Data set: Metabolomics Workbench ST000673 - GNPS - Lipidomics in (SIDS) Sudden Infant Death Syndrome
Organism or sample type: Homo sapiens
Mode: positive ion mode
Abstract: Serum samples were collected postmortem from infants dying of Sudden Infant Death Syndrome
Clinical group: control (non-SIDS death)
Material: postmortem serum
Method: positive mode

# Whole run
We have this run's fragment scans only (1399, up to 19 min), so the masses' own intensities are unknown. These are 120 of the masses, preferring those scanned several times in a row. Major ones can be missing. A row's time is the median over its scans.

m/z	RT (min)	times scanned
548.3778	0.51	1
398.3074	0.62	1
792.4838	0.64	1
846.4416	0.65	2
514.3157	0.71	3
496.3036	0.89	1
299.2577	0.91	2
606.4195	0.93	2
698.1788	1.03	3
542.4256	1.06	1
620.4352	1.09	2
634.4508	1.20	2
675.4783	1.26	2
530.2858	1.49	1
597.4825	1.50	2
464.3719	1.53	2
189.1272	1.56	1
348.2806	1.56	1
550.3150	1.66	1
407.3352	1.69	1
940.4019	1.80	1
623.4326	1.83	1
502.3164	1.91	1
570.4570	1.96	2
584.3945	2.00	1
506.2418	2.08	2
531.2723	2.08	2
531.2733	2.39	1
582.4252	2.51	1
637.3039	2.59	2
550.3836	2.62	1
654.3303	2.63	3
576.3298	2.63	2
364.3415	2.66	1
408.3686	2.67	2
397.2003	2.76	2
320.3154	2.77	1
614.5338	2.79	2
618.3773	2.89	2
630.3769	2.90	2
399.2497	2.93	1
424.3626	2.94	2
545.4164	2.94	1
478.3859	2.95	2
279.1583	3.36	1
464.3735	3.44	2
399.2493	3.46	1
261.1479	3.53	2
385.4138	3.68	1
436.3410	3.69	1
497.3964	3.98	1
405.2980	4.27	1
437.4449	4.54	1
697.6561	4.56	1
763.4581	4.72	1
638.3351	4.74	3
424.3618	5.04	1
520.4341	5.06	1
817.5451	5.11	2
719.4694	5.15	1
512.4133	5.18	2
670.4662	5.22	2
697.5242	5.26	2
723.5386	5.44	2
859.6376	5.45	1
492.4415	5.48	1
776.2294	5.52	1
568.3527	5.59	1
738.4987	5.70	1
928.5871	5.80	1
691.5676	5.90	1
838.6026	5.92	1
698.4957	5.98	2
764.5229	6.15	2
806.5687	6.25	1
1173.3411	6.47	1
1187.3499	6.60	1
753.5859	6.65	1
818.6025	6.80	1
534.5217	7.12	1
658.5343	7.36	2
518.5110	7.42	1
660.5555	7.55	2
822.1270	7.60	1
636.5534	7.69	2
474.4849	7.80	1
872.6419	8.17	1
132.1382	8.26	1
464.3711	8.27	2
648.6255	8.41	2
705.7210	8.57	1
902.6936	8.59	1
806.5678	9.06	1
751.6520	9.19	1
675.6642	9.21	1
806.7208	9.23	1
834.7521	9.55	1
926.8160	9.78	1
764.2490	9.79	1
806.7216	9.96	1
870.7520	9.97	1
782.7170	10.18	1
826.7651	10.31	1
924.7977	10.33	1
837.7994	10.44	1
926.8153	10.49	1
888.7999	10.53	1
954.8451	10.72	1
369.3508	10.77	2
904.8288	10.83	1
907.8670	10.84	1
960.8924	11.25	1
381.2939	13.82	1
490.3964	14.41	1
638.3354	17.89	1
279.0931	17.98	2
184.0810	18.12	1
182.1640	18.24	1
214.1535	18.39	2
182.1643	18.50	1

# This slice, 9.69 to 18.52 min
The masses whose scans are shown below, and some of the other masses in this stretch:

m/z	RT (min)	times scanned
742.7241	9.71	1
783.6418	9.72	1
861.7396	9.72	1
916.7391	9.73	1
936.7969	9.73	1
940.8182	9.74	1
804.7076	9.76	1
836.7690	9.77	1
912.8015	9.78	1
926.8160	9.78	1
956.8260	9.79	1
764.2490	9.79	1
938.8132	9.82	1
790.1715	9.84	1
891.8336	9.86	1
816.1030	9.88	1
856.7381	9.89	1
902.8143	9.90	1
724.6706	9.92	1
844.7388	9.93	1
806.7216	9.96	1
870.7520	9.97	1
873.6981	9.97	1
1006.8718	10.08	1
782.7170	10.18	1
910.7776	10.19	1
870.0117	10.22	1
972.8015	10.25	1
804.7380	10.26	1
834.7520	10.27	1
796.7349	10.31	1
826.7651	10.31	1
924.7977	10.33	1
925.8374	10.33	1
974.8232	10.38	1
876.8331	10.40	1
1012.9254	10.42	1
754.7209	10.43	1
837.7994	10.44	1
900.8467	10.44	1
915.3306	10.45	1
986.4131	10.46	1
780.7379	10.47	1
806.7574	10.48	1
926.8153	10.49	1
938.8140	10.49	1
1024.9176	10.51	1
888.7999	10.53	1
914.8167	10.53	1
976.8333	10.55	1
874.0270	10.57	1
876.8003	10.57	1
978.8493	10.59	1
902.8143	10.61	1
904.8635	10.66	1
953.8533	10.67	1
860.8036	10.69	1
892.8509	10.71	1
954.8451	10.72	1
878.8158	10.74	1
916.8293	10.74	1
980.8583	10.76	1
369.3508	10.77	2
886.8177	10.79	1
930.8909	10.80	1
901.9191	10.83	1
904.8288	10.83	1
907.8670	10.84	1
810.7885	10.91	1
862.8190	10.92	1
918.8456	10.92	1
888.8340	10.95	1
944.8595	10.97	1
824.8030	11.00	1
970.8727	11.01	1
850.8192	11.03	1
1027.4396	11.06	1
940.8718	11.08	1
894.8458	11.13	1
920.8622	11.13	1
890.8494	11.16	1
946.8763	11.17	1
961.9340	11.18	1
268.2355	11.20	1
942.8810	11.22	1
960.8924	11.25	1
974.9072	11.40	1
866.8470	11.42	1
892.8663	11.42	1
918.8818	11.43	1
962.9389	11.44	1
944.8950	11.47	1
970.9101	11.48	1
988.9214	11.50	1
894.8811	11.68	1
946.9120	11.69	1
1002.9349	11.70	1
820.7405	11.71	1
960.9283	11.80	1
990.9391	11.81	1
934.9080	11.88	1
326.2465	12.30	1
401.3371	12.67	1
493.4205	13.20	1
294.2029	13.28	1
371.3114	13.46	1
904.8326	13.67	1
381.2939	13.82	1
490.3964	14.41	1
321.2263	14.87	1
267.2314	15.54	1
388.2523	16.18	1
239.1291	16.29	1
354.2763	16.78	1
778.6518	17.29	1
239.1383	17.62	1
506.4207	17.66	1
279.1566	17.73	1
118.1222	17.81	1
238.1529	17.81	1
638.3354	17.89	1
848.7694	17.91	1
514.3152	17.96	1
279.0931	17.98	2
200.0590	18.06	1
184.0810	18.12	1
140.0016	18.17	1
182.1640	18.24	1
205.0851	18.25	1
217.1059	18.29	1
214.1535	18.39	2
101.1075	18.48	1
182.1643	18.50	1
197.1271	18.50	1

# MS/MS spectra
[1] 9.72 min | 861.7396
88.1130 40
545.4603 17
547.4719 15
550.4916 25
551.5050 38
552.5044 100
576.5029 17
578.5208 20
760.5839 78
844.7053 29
Best ion formula, uncertain: C53H98NO7+. The selected precursor is its M+1 isotope peak.

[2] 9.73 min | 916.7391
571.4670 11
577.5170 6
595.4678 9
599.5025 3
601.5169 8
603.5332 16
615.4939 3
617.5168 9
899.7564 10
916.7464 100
The ion is best explained as C59H98NO6+.
Peak formulas, by exact mass: 577.5170 C37H69O4+; 595.4678 C39H63O4+; 599.5025 C39H67O4+; 601.5169 C39H69O4+; 603.5332 C39H71O4+; 615.4939 C39H67O5+; 916.7464 precursor

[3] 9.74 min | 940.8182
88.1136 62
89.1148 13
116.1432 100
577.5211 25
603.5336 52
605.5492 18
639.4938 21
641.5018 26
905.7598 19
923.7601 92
Best ion formula, uncertain: C60H108NO6+. The selected precursor is its M+2 isotope peak. Confidence 0.80.

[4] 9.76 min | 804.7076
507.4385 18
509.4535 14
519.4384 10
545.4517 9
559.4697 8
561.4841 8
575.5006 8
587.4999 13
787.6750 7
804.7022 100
[M+NH4]+ of TG 47:3, C50H90O6 (rule-based lipid annotation). Sum composition; the individual chains are not resolved.
Peak formulas, by exact mass: 507.4385 C32H59O4+; 509.4535 C32H61O4+; 519.4384 C33H59O4+; 559.4697 C36H63O4+; 561.4841 C36H65O4+; 575.5006 C37H67O4+; 587.4999 C38H67O4+; 787.6750 C50H91O6+ (NH3 lost); 804.7022 precursor

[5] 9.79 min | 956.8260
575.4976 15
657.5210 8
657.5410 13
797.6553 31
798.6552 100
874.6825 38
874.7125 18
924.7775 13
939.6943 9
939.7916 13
Best ion formula, uncertain: C60H110NO7+. This ion alone may not settle the call. Confidence 0.65.
Peak formulas, by exact mass: 657.5410 C42H73O5+; 797.6553 C50H87NO6+•; 798.6552 C50H88NO6+; 924.7775 C59H104O7+•

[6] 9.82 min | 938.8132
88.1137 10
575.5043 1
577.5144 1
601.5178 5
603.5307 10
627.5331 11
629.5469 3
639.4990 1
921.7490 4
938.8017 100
The ion is C60H108NO6+. Confidence 0.98. Class: Glycerolipids.
Peak formulas, by exact mass: 575.5043 C37H67O4+; 601.5178 C39H69O4+; 603.5307 C39H71O4+; 627.5331 C41H71O4+; 629.5469 C41H73O4+; 639.4990 C41H67O5+

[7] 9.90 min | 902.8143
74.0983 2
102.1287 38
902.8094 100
The ion is C57H108NO6+. Confidence 0.98. Class: Glycerolipids.

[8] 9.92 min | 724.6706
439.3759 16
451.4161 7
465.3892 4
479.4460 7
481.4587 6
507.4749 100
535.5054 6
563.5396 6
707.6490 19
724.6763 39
Candidate ion formulas, none certain: C47H86N3O2+ 0.40. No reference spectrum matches.

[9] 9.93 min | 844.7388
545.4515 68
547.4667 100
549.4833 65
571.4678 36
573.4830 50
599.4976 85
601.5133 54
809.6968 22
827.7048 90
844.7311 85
Level 4: C53H98NO6+.
Peak formulas, by exact mass: 571.4678 C37H63O4+; 809.6968 C53H93O5+ (H2O + NH3 lost); 844.7311 precursor

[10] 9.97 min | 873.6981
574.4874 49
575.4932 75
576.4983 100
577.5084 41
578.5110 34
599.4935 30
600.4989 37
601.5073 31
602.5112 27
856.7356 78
Best ion formula, uncertain: C55H94NaO6+. This ion alone may not settle the call.

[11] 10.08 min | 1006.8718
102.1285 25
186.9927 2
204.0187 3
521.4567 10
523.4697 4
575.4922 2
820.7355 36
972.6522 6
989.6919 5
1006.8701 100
By mass alone: 102.1285 C6H16N+. No confident formula. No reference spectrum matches.

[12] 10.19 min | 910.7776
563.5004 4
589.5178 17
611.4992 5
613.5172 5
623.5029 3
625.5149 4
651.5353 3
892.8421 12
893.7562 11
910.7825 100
Ion C58H104NO6+, likely [M+NH4]+ of C58H100O6; structure open. Confidence 0.96. Class: Glycerolipids.
Peak formulas, by exact mass: 563.5004 C36H67O4+; 589.5178 C38H69O4+; 611.4992 C40H67O4+; 613.5172 C40H69O4+; 623.5029 C41H67O4+; 625.5149 C41H69O4+; 651.5353 C43H71O4+; 893.7562 C58H101O6+ (NH3 lost); 910.7825 precursor

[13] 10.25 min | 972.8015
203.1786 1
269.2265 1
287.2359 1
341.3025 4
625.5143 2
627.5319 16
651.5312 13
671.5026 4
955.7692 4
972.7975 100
Lipid: TG 60:10 (C63H102O6, [M+NH4]+).
Peak formulas, by exact mass: 203.1786 C15H23+; 269.2265 C20H29+; 287.2359 C20H31O+; 341.3025 C21H41O3+; 625.5143 C41H69O4+; 627.5319 C41H71O4+; 651.5312 C43H71O4+; 671.5026 C45H67O4+; 955.7692 C63H103O6+ (NH3 lost); 972.7975 precursor

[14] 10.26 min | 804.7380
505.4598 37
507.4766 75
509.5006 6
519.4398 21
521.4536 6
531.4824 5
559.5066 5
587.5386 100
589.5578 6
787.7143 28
Best ion formula, uncertain: C51H98NO5+.
Peak formulas, by exact mass: 505.4598 C33H61O3+; 507.4766 C33H63O3+; 519.4398 C33H59O4+; 521.4536 C33H61O4+; 559.5066 C37H67O3+; 587.5386 C39H71O3+; 589.5578 C39H73O3+; 787.7143 C51H95O5+ (NH3 lost)

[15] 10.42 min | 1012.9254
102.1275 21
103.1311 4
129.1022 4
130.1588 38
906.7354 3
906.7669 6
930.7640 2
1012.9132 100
Best ion formula, uncertain: C65H122NO6+. Confidence 0.76. Class: Glycerolipids.

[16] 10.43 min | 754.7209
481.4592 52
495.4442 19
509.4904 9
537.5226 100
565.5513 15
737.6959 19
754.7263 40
Ion C47H96NO5+, likely [M+NH4]+ of C47H92O5; structure open. Confidence 0.92. Class: Glycerolipids.
Peak formulas, by exact mass: 481.4592 C31H61O3+; 509.4904 C33H65O3+; 537.5226 C35H69O3+; 565.5513 C37H73O3+; 737.6959 C47H93O5+ (NH3 lost); 754.7263 precursor

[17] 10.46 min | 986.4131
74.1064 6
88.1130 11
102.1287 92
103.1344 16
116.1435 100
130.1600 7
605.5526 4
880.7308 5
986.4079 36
By mass alone: 130.1600 C8H20N+, 116.1435 C7H18N+, 102.1287 C6H16N+, 88.1130 C5H14N+. No confident formula. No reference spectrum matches.

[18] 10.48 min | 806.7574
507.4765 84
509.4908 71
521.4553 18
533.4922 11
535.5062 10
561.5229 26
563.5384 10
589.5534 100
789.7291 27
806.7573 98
Ion C51H100NO5+, likely [M+NH4]+ of C51H96O5; structure open. Confidence 0.95. Class: Glycerolipids.
Peak formulas, by exact mass: 507.4765 C33H63O3+; 509.4908 C33H65O3+; 521.4553 C33H61O4+; 533.4922 C35H65O3+; 535.5062 C35H67O3+; 561.5229 C37H69O3+; 563.5384 C37H71O3+; 589.5534 C39H73O3+; 789.7291 C51H97O5+ (NH3 lost); 806.7573 precursor

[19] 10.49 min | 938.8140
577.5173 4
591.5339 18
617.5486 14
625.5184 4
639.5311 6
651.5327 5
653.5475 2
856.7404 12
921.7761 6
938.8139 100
The ion is C60H108NO6+. Confidence 0.99. Class: Glycerolipids.
Peak formulas, by exact mass: 577.5173 C37H69O4+; 591.5339 C38H71O4+; 617.5486 C40H73O4+; 625.5184 C41H69O4+; 639.5311 C42H71O4+; 651.5327 C43H71O4+; 653.5475 C43H73O4+; 856.7404 C54H98NO6+ (C6H10 lost); 938.8139 precursor

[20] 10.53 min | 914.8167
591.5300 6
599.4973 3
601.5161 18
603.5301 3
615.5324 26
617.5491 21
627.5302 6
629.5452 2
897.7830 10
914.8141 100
The ion is C58H108NO6+. Confidence 1.00. Class: Glycerolipids.
Peak formulas, by exact mass: 591.5300 C38H71O4+; 601.5161 C39H69O4+; 603.5301 C39H71O4+; 615.5324 C40H71O4+; 617.5491 C40H73O4+; 627.5302 C41H71O4+; 914.8141 precursor

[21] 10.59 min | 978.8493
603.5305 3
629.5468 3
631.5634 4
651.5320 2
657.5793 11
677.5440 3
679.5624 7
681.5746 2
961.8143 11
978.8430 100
Lipid: TG 60:7 (C63H108O6, [M+NH4]+).
Peak formulas, by exact mass: 603.5305 C39H71O4+; 629.5468 C41H73O4+; 631.5634 C41H75O4+; 651.5320 C43H71O4+; 657.5793 C43H77O4+; 679.5624 C45H75O4+; 961.8143 C63H109O6+ (NH3 lost); 978.8430 precursor

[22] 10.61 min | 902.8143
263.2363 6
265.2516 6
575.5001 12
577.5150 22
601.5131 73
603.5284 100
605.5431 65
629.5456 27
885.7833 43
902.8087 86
Level 4: C57H108NO6+.
Peak formulas, by exact mass: 263.2363 C18H31O+; 265.2516 C18H33O+; 575.5001 C37H67O4+; 577.5150 C37H69O4+; 629.5456 C41H73O4+; 902.8087 precursor

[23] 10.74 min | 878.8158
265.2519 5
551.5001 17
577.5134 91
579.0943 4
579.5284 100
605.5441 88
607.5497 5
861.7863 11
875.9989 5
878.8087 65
[M+NH4]+ of TG 52:1, C55H104O6 (rule-based lipid annotation). Sum composition; the individual chains are not resolved.
Peak formulas, by exact mass: 265.2519 C18H33O+; 551.5001 C35H67O4+; 861.7863 C55H105O6+ (NH3 lost); 878.8087 precursor

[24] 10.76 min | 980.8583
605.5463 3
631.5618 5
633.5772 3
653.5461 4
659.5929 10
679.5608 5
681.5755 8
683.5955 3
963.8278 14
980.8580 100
The ion is C63H114NO6+. Confidence 0.99. Class: Glycerolipids.
Peak formulas, by exact mass: 605.5463 C39H73O4+; 631.5618 C41H75O4+; 633.5772 C41H77O4+; 653.5461 C43H73O4+; 659.5929 C43H79O4+; 679.5608 C45H75O4+; 683.5955 C45H79O4+; 980.8580 precursor

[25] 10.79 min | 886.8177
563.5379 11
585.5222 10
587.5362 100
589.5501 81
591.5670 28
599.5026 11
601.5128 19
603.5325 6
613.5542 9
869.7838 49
Best ion formula, uncertain: C57H108NO5+.

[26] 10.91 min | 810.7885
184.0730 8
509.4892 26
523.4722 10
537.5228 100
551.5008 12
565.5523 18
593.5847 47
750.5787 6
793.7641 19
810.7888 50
Best ion formula, uncertain: C51H104NO5+.
Peak formulas, by exact mass: 509.4892 C33H65O3+; 537.5228 C35H69O3+; 565.5523 C37H73O3+; 593.5847 C39H77O3+; 793.7641 C51H101O5+ (NH3 lost); 810.7888 precursor

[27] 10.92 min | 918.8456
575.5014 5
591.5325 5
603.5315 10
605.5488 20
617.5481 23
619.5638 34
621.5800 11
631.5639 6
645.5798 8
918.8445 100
Level 3: TG 55:2 | C58H108O6 | [M+NH4]+. Only the total of carbons and double bonds is known.
Peak formulas, by exact mass: 575.5014 C37H67O4+; 591.5325 C38H71O4+; 603.5315 C39H71O4+; 605.5488 C39H73O4+; 617.5481 C40H73O4+; 619.5638 C40H75O4+; 621.5800 C40H77O4+; 631.5639 C41H75O4+; 645.5798 C42H77O4+; 918.8445 precursor

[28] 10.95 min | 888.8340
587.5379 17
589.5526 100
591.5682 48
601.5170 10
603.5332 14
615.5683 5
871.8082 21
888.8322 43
Best ion formula, uncertain: C57H110NO5+.
Peak formulas, by exact mass: 587.5379 C39H71O3+; 589.5526 C39H73O3+; 591.5682 C39H75O3+; 603.5332 C39H71O4+; 615.5683 C41H75O3+; 871.8082 C57H107O5+ (NH3 lost); 888.8322 precursor

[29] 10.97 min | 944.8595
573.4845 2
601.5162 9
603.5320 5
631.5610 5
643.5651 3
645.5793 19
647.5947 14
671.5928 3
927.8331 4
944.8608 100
Lipid: TG 57:3 (C60H110O6, [M+NH4]+).
Peak formulas, by exact mass: 573.4845 C37H65O4+; 601.5162 C39H69O4+; 603.5320 C39H71O4+; 631.5610 C41H75O4+; 643.5651 C42H75O4+; 645.5793 C42H77O4+; 647.5947 C42H79O4+; 671.5928 C44H79O4+; 927.8331 C60H111O6+ (NH3 lost); 944.8608 precursor

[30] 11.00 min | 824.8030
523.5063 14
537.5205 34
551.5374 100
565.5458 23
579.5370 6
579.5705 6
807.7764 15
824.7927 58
The ion is C52H106NO5+. Confidence 0.97. Class: Glycerolipids.
Peak formulas, by exact mass: 523.5063 C34H67O3+; 537.5205 C35H69O3+; 551.5374 C36H71O3+; 579.5705 C38H75O3+; 807.7764 C52H103O5+ (NH3 lost)

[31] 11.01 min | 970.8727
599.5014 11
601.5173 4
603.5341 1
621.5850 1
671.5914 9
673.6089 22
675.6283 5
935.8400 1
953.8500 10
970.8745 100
Level 3: TG 59:4 | C62H112O6 | [M+NH4]+. Only the total of carbons and double bonds is known.
Peak formulas, by exact mass: 599.5014 C39H67O4+; 601.5173 C39H69O4+; 603.5341 C39H71O4+; 673.6089 C44H81O4+; 675.6283 C44H83O4+; 935.8400 C62H111O5+ (H2O + NH3 lost); 953.8500 C62H113O6+ (NH3 lost); 970.8745 precursor

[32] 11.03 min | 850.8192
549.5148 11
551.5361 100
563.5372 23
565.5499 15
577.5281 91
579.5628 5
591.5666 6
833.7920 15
Best ion formula, uncertain: C54H108NO5+.
Peak formulas, by exact mass: 551.5361 C36H71O3+; 563.5372 C37H71O3+; 591.5666 C39H75O3+; 833.7920 C54H105O5+ (NH3 lost)

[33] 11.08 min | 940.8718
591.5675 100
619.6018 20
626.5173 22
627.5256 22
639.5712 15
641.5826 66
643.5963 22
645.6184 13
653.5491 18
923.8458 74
The ion is C61H114NO5+. Confidence 0.97. Class: Glycerolipids.
Peak formulas, by exact mass: 591.5675 C39H75O3+; 619.6018 C41H79O3+; 627.5256 C40H69NO4+•; 639.5712 C43H75O3+; 641.5826 C43H77O3+; 645.6184 C43H81O3+; 923.8458 C61H111O5+ (NH3 lost)

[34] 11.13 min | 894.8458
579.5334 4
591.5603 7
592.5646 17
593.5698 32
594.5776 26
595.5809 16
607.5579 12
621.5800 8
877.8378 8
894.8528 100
The ion is C56H112NO6+. Confidence 0.94. Class: Glycerolipids.
Peak formulas, by exact mass: 579.5334 C37H71O4+; 592.5646 C38H74NO3+; 594.5776 C38H76NO3+; 621.5800 C40H77O4+; 894.8528 precursor

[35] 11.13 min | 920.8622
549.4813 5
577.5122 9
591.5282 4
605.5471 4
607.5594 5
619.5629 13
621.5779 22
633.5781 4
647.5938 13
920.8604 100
Lipid: TG 55:1 (C58H110O6, [M+NH4]+).
Peak formulas, by exact mass: 605.5471 C39H73O4+; 619.5629 C40H75O4+; 621.5779 C40H77O4+; 633.5781 C41H77O4+; 647.5938 C42H79O4+; 920.8604 precursor

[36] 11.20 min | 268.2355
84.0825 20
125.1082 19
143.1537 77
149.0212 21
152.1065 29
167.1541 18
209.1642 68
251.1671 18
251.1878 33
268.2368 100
By mass alone: 143.1537 C8H19N2+. No confident formula. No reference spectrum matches.

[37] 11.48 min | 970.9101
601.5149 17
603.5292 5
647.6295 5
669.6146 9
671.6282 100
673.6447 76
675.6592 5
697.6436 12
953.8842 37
Best ion formula, uncertain: C63H120NO5+. This ion alone may not settle the call. Confidence 0.63.
Peak formulas, by exact mass: 601.5149 C39H69O4+; 647.6295 C43H83O3+; 669.6146 C45H81O3+; 673.6447 C45H85O3+; 953.8842 C63H117O5+ (NH3 lost)

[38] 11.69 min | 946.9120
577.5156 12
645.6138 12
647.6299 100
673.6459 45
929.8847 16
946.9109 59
Level 3: C61H116O5 | [M+NH4]+ | TG O-58:2 or isomer. Compound class: ether triacylglycerol.
Peak formulas, by exact mass: 645.6138 C43H81O3+; 647.6299 C43H83O3+; 673.6459 C45H85O3+; 929.8847 C61H117O5+ (NH3 lost); 946.9109 precursor

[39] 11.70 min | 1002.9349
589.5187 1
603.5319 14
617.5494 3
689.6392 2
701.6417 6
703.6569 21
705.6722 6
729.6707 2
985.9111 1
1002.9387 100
Lipid: TG 61:2 (C64H120O6, [M+NH4]+).
Peak formulas, by exact mass: 589.5187 C38H69O4+; 603.5319 C39H71O4+; 617.5494 C40H73O4+; 689.6392 C45H85O4+; 701.6417 C46H85O4+; 703.6569 C46H87O4+; 705.6722 C46H89O4+; 729.6707 C48H89O4+; 985.9111 C64H121O6+ (NH3 lost); 1002.9387 precursor

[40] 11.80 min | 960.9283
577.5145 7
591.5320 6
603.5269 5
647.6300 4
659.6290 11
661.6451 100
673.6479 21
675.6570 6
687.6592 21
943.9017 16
Best ion formula, uncertain: C62H122NO5+.
Peak formulas, by exact mass: 577.5145 C37H69O4+; 591.5320 C38H71O4+; 647.6300 C43H83O3+; 659.6290 C44H83O3+; 661.6451 C44H85O3+; 673.6479 C45H85O3+; 943.9017 C62H119O5+ (NH3 lost)

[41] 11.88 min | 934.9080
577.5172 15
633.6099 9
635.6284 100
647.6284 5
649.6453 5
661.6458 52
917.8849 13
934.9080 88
Best ion formula, uncertain: C60H120NO5+.

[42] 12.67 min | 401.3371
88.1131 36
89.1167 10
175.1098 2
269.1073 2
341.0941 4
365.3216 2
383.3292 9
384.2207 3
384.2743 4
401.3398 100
Mass differences fit H2O to 383.3292. Candidate ion formulas, none certain: C22H45N2O4+ 0.68. If right, neutral C22H44N2O4, [M+H]+. Assuming C22H45N2O4+: peaks explained: 383.3292 C22H43N2O3+, 88.1131 C5H14N+. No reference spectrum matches.

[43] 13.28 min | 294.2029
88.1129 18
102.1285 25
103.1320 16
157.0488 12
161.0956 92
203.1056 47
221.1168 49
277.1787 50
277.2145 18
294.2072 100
By mass alone: 102.1285 C6H16N+, 88.1129 C5H14N+. No confident formula. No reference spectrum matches.

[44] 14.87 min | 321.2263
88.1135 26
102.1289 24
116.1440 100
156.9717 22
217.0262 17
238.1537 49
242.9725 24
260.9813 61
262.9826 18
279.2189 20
By mass alone: 116.1440 C7H18N+. No confident formula. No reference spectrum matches.

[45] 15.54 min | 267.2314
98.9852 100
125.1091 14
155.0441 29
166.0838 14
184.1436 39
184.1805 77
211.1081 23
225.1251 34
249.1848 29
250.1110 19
No confident formula. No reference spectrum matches.

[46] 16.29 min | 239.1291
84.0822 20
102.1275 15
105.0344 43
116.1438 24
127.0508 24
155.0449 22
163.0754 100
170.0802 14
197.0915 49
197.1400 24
No confident formula. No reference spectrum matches.

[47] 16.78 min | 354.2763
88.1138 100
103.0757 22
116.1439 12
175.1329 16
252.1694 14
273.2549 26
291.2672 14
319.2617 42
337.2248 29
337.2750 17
By mass alone: 116.1439 C7H18N+, 103.0757 C5H11O2+. No confident formula. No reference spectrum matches.

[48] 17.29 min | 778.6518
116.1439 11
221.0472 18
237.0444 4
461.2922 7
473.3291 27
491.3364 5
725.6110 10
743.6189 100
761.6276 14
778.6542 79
Mass differences fit NH3 to 761.6276, H2O + NH3 to 743.6189. By mass alone: 116.1439 C7H18N+. No confident formula. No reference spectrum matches.

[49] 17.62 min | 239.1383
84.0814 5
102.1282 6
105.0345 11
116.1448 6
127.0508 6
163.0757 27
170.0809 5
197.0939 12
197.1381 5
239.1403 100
Best ion formula, uncertain: C12H19N2O3+. This spectrum alone may not be enough to confirm it. Confidence 0.63.
Peak formulas, by exact mass: 84.0814 C5H10N+; 102.1282 C6H16N+; 105.0345 C7H5O+; 127.0508 C5H7N2O2+; 163.0757 C10H11O2+ (C2H8N2O lost); 170.0809 C8H12NO3+ (C4H7N lost); 239.1403 precursor
Candidates for C12H15NO3 [M+NH4]+, with the chance of each: Carbofuran, CNC(=O)Oc1cccc2c1OC(C)(C)C2 (0.19); none of these (0.81)

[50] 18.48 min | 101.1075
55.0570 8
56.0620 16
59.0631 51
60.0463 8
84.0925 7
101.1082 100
Best ion formula, uncertain: C5H13N2+. Possibly formed in the source.

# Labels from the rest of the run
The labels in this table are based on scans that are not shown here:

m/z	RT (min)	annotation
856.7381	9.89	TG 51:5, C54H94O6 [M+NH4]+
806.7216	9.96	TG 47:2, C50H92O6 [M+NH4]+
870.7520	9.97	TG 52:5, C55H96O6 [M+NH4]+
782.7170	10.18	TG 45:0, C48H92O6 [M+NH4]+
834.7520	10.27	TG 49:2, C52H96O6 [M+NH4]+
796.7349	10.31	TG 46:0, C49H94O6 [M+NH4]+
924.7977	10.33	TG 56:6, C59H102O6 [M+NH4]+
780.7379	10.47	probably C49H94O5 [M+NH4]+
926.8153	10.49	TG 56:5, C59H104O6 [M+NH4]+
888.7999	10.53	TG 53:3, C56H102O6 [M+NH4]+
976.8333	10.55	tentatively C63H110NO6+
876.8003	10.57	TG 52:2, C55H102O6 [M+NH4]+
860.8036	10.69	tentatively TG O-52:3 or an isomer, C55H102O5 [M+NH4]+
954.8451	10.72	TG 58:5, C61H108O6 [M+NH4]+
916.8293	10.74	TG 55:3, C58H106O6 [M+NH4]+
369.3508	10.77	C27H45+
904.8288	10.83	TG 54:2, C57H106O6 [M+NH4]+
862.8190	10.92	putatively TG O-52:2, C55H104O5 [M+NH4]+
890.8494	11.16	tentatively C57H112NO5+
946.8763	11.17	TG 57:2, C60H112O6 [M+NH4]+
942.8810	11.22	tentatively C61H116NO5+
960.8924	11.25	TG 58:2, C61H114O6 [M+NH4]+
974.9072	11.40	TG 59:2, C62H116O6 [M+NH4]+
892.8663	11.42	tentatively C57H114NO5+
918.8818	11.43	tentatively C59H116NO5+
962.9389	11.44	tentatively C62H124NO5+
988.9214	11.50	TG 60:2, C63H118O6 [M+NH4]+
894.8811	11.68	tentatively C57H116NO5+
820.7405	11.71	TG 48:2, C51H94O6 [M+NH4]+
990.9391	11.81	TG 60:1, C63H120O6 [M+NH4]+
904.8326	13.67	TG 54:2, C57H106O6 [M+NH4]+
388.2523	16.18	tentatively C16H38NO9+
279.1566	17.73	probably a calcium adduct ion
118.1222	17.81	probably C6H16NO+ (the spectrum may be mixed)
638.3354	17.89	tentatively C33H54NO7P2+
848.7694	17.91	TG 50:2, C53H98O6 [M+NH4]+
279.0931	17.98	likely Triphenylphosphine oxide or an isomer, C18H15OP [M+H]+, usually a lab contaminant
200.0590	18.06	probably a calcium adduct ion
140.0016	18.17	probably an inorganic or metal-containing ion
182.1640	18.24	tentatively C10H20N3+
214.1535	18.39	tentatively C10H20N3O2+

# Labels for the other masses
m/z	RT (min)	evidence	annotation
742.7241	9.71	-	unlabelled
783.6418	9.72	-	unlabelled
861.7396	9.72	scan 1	perhaps an isotope peak of C53H98NO7+
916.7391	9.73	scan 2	C59H98NO6+
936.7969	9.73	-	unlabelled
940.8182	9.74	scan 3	perhaps an isotope peak of C60H108NO6+
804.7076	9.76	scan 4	TG 47:3, C50H90O6 [M+NH4]+
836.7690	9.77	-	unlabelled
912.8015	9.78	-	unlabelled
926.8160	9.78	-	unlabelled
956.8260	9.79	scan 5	tentatively C60H110NO7+
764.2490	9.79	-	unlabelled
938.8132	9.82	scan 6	C60H108NO6+
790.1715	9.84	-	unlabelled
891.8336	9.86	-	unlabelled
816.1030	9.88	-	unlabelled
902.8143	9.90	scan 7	C57H108NO6+
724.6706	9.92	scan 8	unlabelled
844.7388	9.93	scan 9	C53H98NO6+
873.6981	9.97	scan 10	tentatively C55H94NaO6+
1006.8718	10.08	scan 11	unlabelled
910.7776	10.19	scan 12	probably C58H100O6 [M+NH4]+
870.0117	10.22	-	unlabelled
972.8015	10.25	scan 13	TG 60:10, C63H102O6 [M+NH4]+
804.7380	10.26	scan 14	tentatively C51H98NO5+
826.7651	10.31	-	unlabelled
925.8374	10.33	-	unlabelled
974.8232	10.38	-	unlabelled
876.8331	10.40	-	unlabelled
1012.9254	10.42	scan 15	tentatively C65H122NO6+
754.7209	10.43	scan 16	probably C47H92O5 [M+NH4]+
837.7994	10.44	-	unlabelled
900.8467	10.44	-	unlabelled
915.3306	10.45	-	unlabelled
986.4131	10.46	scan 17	unlabelled
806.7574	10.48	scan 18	probably C51H96O5 [M+NH4]+
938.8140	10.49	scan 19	C60H108NO6+
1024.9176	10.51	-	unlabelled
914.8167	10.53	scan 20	C58H108NO6+
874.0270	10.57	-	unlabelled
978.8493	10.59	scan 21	TG 60:7, C63H108O6 [M+NH4]+
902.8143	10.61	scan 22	C57H108NO6+
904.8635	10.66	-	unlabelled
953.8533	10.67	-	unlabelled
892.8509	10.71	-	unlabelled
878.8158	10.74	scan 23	TG 52:1, C55H104O6 [M+NH4]+
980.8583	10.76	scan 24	C63H114NO6+
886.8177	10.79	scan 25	tentatively C57H108NO5+
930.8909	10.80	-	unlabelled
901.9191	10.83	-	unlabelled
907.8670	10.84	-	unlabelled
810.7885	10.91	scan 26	tentatively C51H104NO5+
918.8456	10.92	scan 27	TG 55:2, C58H108O6 [M+NH4]+
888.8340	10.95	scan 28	tentatively C57H110NO5+
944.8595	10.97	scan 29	TG 57:3, C60H110O6 [M+NH4]+
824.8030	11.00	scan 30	C52H106NO5+
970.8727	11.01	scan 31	TG 59:4, C62H112O6 [M+NH4]+
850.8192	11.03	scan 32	tentatively C54H108NO5+
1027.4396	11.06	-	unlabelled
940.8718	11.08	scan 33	C61H114NO5+
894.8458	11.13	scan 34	C56H112NO6+
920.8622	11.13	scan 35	TG 55:1, C58H110O6 [M+NH4]+
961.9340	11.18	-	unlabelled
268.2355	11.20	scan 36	unlabelled
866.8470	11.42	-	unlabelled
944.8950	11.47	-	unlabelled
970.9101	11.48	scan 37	tentatively C63H120NO5+
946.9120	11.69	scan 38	tentatively TG O-58:2 or an isomer, C61H116O5 [M+NH4]+
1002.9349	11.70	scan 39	TG 61:2, C64H120O6 [M+NH4]+
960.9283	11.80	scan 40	tentatively C62H122NO5+
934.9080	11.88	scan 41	tentatively C60H120NO5+
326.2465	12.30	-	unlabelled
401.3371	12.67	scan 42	unlabelled
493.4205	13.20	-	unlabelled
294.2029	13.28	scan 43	unlabelled
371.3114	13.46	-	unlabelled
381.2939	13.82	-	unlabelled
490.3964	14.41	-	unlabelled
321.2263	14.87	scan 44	unlabelled
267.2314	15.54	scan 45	unlabelled
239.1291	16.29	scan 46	unlabelled
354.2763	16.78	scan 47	unlabelled
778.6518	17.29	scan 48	unlabelled
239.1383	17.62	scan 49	tentatively C12H19N2O3+
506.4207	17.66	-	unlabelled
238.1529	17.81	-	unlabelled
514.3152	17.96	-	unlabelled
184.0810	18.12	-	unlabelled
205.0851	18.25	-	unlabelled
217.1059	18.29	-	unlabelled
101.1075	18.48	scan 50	tentatively C5H13N2+
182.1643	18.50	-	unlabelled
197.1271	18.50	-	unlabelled